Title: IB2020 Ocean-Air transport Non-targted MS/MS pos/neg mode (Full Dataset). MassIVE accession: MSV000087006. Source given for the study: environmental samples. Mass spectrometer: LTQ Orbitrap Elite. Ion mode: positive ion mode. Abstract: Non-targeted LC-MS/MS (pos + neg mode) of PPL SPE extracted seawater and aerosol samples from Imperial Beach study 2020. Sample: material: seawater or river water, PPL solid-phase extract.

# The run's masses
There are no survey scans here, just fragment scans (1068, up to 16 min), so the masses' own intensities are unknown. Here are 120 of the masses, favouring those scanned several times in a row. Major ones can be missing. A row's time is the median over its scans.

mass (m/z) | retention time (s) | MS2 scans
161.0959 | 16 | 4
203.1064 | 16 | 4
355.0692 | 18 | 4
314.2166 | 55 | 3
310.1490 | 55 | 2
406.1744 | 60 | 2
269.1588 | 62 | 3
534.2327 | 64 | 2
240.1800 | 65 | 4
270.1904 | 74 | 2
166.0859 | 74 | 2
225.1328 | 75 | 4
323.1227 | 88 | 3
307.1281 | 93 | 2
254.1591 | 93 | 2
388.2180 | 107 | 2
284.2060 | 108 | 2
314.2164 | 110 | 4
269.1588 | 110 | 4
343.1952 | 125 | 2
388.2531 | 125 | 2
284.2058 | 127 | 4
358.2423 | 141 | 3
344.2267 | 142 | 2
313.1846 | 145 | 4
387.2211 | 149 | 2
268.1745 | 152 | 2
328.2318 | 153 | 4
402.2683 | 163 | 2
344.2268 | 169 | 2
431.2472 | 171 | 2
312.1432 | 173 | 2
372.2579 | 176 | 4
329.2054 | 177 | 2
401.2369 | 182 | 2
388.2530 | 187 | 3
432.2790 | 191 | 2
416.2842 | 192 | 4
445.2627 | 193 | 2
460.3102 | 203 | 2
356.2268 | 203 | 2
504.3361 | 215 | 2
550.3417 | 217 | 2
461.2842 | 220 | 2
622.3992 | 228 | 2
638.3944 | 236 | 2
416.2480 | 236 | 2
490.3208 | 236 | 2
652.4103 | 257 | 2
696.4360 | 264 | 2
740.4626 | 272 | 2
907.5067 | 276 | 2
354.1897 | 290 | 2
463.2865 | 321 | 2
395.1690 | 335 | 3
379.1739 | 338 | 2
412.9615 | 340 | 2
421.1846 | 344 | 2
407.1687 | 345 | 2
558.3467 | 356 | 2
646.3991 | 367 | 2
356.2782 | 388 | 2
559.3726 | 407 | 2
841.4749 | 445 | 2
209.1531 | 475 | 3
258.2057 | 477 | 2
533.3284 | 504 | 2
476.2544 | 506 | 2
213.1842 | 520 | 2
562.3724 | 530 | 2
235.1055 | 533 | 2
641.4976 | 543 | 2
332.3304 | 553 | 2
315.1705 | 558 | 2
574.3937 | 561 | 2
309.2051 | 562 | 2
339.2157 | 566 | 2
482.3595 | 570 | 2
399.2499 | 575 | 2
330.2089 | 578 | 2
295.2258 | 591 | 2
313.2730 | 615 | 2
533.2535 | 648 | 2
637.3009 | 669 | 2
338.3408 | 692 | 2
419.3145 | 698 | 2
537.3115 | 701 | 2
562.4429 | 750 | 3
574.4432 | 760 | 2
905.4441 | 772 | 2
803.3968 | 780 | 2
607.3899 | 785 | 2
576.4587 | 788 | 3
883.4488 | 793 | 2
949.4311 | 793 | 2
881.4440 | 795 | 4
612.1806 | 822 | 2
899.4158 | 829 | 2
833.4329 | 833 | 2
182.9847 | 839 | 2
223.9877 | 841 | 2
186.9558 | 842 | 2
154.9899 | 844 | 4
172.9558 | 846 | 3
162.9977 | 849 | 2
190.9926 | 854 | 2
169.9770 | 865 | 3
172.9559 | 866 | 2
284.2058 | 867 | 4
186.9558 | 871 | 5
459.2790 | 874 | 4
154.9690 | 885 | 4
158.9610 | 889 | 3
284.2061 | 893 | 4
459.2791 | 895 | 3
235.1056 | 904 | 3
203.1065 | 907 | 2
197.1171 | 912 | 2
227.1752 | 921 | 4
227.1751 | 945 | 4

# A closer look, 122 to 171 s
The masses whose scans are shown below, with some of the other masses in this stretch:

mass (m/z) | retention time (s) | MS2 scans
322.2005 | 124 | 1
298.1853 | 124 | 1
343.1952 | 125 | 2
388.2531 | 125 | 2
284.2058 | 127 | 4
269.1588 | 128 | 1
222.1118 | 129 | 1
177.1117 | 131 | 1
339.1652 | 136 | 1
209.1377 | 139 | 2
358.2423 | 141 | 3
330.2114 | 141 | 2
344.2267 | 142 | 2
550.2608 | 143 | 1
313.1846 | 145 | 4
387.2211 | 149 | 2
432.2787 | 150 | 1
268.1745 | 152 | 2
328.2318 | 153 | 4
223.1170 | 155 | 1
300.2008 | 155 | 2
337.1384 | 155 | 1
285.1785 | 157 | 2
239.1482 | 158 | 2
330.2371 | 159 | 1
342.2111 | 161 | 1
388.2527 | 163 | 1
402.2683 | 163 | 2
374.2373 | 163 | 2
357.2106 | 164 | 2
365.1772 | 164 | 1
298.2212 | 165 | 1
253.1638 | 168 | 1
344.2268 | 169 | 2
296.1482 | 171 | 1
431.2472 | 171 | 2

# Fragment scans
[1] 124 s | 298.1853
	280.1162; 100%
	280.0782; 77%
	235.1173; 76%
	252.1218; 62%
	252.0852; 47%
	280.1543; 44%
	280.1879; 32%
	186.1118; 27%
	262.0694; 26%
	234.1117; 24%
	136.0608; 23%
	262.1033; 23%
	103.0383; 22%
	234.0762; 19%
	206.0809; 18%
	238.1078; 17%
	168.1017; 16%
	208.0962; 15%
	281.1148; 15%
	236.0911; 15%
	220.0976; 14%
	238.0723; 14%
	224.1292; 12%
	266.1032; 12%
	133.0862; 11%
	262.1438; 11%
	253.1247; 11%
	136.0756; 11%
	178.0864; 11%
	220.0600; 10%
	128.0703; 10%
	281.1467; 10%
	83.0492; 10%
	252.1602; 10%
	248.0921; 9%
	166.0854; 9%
Composition C12H28NO7+; not identified further. A better scan would help confirm this.

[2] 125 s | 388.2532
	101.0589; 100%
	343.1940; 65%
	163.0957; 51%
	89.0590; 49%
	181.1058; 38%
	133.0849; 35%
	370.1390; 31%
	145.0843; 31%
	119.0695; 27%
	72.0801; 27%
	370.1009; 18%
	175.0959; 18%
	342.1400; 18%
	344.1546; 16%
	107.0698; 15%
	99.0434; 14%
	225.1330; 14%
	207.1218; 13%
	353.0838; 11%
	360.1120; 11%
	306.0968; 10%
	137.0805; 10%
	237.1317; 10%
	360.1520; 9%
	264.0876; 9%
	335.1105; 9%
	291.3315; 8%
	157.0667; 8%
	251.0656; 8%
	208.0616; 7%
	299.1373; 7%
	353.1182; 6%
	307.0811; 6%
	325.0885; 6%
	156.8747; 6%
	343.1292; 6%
Ion formula probably C16H38NO9+.
Fragment ions: 89.0590: C4H9O2+ | 99.0434: C5H7O2+ | 101.0589: C5H9O2+ | 107.0698: C4H11O3+ | 119.0695: C5H11O3+ | 133.0849: C6H13O3+ | 137.0805: C5H13O4+ | 145.0843: C7H13O3+ | 163.0957: C7H15O4+ | 175.0959: C8H15O4+ | 181.1058: C7H17O5+ | 207.1218: C9H19O5+ | 343.1940: C14H31O9+

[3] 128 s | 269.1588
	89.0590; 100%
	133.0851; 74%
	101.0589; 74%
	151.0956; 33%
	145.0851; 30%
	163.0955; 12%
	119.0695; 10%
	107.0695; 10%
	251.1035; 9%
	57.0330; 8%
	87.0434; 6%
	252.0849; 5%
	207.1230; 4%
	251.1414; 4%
Ranked ion formulas (unconfirmed): C11H25O7+, score 0.78. If right, neutral C11H24O7, [M+H]+. If C11H25O7+: fragment formulas: 163.0955 C7H15O4+, 151.0956 C6H15O4+, 145.0851 C7H13O3+, 133.0851 C6H13O3+, 119.0695 C5H11O3+, 107.0695 C4H11O3+, 101.0589 C5H9O2+, 89.0590 C4H9O2+, 87.0434 C4H7O2+, 57.0330 C3H5O+.

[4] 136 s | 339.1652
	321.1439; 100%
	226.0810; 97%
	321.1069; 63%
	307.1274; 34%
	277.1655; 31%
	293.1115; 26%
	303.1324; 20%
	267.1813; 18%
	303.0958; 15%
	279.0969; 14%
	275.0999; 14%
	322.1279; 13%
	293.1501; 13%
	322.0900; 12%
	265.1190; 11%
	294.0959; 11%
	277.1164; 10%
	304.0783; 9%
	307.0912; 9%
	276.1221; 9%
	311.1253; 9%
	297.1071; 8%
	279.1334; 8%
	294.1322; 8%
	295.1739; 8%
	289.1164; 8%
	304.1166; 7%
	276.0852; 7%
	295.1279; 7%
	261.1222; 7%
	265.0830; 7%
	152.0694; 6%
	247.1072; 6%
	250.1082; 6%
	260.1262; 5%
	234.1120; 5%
Low-mass fragments fit 152.0694 C8H10NO2+.

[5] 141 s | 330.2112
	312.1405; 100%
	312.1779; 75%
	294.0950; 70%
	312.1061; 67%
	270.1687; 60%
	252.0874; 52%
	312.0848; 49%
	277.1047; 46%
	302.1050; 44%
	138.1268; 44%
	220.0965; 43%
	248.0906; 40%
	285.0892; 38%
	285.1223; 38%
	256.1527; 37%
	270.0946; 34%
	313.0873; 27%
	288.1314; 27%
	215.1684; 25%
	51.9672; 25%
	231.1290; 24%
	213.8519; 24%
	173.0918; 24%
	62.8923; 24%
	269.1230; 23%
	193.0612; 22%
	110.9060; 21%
Ion formula probably C13H32NO8+. Another ion of the same compound would help confirm this.

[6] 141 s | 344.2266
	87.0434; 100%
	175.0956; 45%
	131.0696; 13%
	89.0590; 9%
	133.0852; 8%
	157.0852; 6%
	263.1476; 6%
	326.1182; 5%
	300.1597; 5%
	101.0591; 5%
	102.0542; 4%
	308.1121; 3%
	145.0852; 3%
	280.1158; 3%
[M+NH4]+ of C14H30O8, probably heptaethylene glycol, OCCOCCOCCOCCOCCOCCOCCO. Likely class: Organooxygen compounds.
Fragment ions: 87.0434: C4H7O2+ | 89.0590: C4H9O2+ | 101.0591: C5H9O2+ | 131.0696: C6H11O3+ | 133.0852: C6H13O3+ | 157.0852: C8H13O3+ | 175.0956: C8H15O4+ | 263.1476: C12H23O6+
Structure candidates for C14H30O8 [M+NH4]+, most likely first: heptaethylene glycol, OCCOCCOCCOCCOCCOCCOCCO 79% | none of these 21%

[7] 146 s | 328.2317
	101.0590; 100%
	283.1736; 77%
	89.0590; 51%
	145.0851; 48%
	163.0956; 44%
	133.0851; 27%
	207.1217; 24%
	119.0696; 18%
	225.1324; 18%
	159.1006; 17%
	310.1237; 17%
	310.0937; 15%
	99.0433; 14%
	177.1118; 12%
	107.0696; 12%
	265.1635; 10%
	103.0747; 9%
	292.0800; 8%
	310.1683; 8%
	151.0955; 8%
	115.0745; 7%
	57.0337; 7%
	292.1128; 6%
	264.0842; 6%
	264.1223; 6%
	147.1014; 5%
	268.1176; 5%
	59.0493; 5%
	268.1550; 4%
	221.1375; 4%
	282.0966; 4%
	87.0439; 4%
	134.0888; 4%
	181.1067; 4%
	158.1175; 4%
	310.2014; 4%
C14H34NO7+; most likely C14H30O7 as [M+NH4]+. No structure assigned.
Fragment ions: 57.0337: C3H5O+ | 59.0493: C3H7O+ | 87.0439: C4H7O2+ | 89.0590: C4H9O2+ | 99.0433: C5H7O2+ | 101.0590: C5H9O2+ | 103.0747: C5H11O2+ | 107.0696: C4H11O3+ | 115.0745: C6H11O2+ | 119.0696: C5H11O3+ | 133.0851: C6H13O3+ | 145.0851: C7H13O3+ | 147.1014: C7H15O3+ | 151.0955: C6H15O4+ | 159.1006: C8H15O3+ | 163.0956: C7H15O4+ | 177.1118: C8H17O4+ | 225.1324: C9H21O6+ | 265.1635: C12H25O6+ | 283.1736: C12H27O7+

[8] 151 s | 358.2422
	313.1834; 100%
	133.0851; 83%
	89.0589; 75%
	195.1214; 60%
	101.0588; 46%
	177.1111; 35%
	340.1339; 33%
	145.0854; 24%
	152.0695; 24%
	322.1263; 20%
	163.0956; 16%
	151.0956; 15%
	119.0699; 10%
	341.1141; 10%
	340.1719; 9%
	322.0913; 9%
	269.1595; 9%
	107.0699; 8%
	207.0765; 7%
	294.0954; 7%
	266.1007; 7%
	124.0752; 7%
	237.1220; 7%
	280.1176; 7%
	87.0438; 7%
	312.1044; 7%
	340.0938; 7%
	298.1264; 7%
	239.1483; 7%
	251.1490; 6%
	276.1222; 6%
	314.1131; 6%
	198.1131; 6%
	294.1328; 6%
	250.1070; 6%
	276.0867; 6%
Ion formula probably C15H36NO8+.
Fragment ions: 87.0438: C4H7O2+ | 89.0589: C4H9O2+ | 101.0588: C5H9O2+ | 107.0699: C4H11O3+ | 119.0699: C5H11O3+ | 133.0851: C6H13O3+ | 145.0854: C7H13O3+ | 151.0956: C6H15O4+ | 152.0695: C8H10NO2+ | 163.0956: C7H15O4+ | 177.1111: C8H17O4+ | 195.1214: C8H19O5+ | 239.1483: C10H23O6+ | 313.1834: C13H29O8+

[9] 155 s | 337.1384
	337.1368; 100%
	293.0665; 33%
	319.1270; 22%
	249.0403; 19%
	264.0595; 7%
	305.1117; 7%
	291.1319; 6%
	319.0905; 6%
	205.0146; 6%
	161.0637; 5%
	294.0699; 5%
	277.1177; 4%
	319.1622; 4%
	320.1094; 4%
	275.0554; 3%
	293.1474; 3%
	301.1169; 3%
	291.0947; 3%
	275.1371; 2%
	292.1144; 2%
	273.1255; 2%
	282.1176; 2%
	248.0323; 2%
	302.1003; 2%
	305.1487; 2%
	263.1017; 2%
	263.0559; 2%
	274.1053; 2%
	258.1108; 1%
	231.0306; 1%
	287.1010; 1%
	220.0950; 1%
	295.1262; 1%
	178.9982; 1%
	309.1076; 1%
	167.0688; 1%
Composition C16H21N2O6+; not identified further. A better scan would help confirm this.

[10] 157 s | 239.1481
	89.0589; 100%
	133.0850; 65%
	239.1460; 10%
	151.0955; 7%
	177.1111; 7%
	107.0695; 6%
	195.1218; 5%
[M+H]+ of C10H22O6; best candidate, uncertain: pentaethylene glycol, OCCOCCOCCOCCOCCO. Likely class: Organooxygen compounds.
Fragment ions: 89.0589: C4H9O2+ | 107.0695: C4H11O3+ | 133.0850: C6H13O3+ | 151.0955: C6H15O4+ | 177.1111: C8H17O4+ | 195.1218: C8H19O5+ | 239.1460: C10H23O6+ (precursor)
Structure candidates for C10H22O6 [M+H]+, most likely first: pentaethylene glycol, OCCOCCOCCOCCOCCO 61% | none of these 39%

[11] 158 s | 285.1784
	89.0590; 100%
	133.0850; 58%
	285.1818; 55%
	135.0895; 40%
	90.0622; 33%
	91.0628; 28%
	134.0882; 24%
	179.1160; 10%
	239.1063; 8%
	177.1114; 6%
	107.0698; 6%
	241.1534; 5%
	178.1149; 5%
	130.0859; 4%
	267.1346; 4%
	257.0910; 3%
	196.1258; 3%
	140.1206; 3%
Low-mass fragments fit 133.0850 C6H13O3+, 107.0698 C4H11O3+, 89.0590 C4H9O2+. Commonly read as 133.0850 (polyethylene glycol unit), 89.0590 (polyethylene glycol unit), though other structures fit.

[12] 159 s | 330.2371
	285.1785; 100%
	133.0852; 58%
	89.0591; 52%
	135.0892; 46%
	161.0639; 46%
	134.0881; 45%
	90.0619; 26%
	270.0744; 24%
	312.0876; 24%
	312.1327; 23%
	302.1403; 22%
Neutral losses: C2H7N to 285.1785. Low-mass fragments fit 133.0852 C6H13O3+, 89.0591 C4H9O2+. Commonly read as 133.0852 (polyethylene glycol unit), 89.0591 (polyethylene glycol unit), though other structures fit.

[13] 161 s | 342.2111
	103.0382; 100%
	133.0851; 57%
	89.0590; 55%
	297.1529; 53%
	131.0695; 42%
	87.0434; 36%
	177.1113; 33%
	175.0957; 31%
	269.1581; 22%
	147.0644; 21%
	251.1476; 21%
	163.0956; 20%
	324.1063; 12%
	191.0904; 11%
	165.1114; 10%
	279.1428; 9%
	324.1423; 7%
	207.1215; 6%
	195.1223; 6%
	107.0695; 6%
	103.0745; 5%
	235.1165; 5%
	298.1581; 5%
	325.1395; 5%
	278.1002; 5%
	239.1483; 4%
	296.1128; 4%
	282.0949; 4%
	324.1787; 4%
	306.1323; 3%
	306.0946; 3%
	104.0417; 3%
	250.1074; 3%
[M+NH4]+ of C14H28O8; a weak lead is CCOC(=O)COCCOCCOCCOCCOCCO or something close to it.
Fragment ions: 87.0434: C4H7O2+ | 89.0590: C4H9O2+ | 103.0382: C4H7O3+ | 103.0745: C5H11O2+ | 107.0695: C4H11O3+ | 131.0695: C6H11O3+ | 133.0851: C6H13O3+ | 147.0644: C6H11O4+ | 163.0956: C7H15O4+ | 165.1114: C7H17O4+ | 175.0957: C8H15O4+ | 177.1113: C8H17O4+ | 195.1223: C8H19O5+ | 207.1215: C9H19O5+ | 239.1483: C10H23O6+ | 251.1476: C11H23O6+ | 269.1581: C11H25O7+ | 279.1428: C12H23O7+ | 297.1529: C12H25O8+
Structure candidates for C14H28O8 [M+NH4]+, most likely first: CCOC(=O)COCCOCCOCCOCCOCCO 42% | none of these 58%

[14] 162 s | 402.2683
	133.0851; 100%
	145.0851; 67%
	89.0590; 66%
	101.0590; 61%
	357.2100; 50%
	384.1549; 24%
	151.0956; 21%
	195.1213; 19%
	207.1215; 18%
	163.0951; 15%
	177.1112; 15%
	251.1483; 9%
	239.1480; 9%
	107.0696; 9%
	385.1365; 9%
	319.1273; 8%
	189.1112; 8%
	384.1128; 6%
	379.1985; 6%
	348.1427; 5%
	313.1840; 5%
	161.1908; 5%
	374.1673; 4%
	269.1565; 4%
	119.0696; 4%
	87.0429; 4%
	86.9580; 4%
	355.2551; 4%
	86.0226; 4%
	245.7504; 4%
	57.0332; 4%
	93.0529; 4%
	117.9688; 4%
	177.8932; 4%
C17H40NO9+; most likely C17H36O9 as [M+NH4]+. No structure assigned.
Fragment ions: 87.0429: C4H7O2+ | 89.0590: C4H9O2+ | 101.0590: C5H9O2+ | 107.0696: C4H11O3+ | 119.0696: C5H11O3+ | 133.0851: C6H13O3+ | 145.0851: C7H13O3+ | 151.0956: C6H15O4+ | 163.0951: C7H15O4+ | 177.1112: C8H17O4+ | 189.1112: C9H17O4+ | 195.1213: C8H19O5+ | 207.1215: C9H19O5+ | 239.1480: C10H23O6+ | 313.1840: C13H29O8+ | 357.2100: C15H33O9+

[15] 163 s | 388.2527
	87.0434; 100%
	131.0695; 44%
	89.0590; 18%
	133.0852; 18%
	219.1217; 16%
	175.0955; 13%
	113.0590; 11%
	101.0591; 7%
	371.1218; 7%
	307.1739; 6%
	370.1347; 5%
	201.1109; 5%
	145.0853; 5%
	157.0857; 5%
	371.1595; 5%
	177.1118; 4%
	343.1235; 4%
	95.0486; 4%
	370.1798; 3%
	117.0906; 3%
[M+NH4]+ of C16H34O9; a weak lead is Octaethylene glycol, OCCOCCOCCOCCOCCOCCOCCOCCO or something close to it. Likely class: Organooxygen compounds.
Fragment ions: 87.0434: C4H7O2+ | 89.0590: C4H9O2+ | 101.0591: C5H9O2+ | 113.0590: C6H9O2+ | 131.0695: C6H11O3+ | 133.0852: C6H13O3+ | 145.0853: C7H13O3+ | 157.0857: C8H13O3+ | 175.0955: C8H15O4+ | 201.1109: C10H17O4+ | 307.1739: C14H27O7+
Structure candidates for C16H34O9 [M+NH4]+, most likely first: Octaethylene glycol, OCCOCCOCCOCCOCCOCCOCCOCCO 45% | none of these 55%

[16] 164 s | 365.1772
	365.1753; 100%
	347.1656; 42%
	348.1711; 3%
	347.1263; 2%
Neutral losses: H2O to 347.1656. Ranked ion formulas (unconfirmed): C20H29O4S+, score 0.26.

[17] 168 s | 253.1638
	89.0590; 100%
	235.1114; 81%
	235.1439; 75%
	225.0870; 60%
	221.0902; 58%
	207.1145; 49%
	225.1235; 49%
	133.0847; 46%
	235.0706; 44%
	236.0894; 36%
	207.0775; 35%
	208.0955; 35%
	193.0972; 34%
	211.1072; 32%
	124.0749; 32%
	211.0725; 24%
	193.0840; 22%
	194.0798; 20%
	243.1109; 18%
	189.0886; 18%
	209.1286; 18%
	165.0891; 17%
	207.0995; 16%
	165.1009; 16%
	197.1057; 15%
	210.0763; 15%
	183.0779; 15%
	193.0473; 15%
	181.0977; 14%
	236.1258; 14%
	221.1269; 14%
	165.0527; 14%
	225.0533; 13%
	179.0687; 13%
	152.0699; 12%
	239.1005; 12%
C11H25O6+; most likely C11H24O6 as [M+H]+. No structure assigned.

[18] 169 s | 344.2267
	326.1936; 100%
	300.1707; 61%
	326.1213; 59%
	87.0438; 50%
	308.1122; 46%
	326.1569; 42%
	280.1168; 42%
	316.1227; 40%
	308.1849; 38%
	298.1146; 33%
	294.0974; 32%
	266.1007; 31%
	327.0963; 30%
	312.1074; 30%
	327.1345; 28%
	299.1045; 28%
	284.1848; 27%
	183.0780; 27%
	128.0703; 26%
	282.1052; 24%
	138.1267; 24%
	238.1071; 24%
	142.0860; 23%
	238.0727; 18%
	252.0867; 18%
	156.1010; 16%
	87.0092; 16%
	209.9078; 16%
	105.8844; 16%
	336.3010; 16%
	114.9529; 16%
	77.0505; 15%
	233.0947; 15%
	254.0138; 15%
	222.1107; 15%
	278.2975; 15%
Ion formula probably C14H34NO8+. A better scan would help confirm this.

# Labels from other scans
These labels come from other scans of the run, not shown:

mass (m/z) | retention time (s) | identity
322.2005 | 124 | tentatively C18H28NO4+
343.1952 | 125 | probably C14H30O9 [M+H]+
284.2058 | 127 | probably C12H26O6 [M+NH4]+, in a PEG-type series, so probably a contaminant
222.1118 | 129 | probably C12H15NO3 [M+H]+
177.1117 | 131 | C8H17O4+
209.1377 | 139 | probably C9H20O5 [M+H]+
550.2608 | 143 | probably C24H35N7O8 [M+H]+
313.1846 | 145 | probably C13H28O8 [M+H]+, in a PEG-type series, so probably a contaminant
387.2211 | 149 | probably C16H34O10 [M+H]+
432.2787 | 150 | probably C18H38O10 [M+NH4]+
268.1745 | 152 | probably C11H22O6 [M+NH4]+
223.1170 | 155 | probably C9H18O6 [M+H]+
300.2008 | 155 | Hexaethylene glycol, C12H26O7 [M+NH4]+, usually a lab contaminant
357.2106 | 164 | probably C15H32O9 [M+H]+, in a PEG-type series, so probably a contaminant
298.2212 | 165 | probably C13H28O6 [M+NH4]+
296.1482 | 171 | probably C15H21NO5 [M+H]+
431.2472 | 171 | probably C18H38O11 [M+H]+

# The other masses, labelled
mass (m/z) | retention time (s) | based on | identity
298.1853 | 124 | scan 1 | probably C12H28NO7+
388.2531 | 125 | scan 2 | tentatively C16H38NO9+
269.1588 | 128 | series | probably an ethoxylated polymer, in a series 44.026 Da apart in neutral mass
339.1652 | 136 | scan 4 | no label
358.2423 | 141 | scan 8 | tentatively C15H36NO8+
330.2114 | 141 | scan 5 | tentatively C13H32NO8+
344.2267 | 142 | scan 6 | likely heptaethylene glycol, C14H30O8 [M+NH4]+, usually a lab contaminant
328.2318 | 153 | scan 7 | probably C14H30O7 [M+NH4]+, in a PEG-type series, so probably a contaminant
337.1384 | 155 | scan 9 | probably C16H21N2O6+
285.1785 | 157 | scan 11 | no label
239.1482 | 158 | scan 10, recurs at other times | tentatively pentaethylene glycol, C10H22O6 [M+H]+, usually a lab contaminant (perhaps background, or a peak's tail)
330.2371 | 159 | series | probably an ethoxylated polymer, in a series 44.026 Da apart in neutral mass
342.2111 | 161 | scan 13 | tentatively CCOC(=O)COCCOCCOCCOCCOCCO or an isomer, C14H28O8 [M+NH4]+, usually a lab contaminant
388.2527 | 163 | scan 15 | tentatively Octaethylene glycol or an isomer, C16H34O9 [M+NH4]+, usually a lab contaminant
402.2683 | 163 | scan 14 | probably C17H36O9 [M+NH4]+
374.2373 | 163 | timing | probably [M+NH4]+ of the molecule that gives 357.2106 (C15H32O9), in a PEG-type series, so probably a contaminant
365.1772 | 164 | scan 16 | no label
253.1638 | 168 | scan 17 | probably C11H24O6 [M+H]+
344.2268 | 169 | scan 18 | tentatively C14H34NO8+

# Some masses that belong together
- At 164 s, 2 masses probably come from one molecule, C15H32O9, in a PEG-type series, so probably a contaminant: 357.2106 [M+H]+ and 374.2373 [M+NH4]+.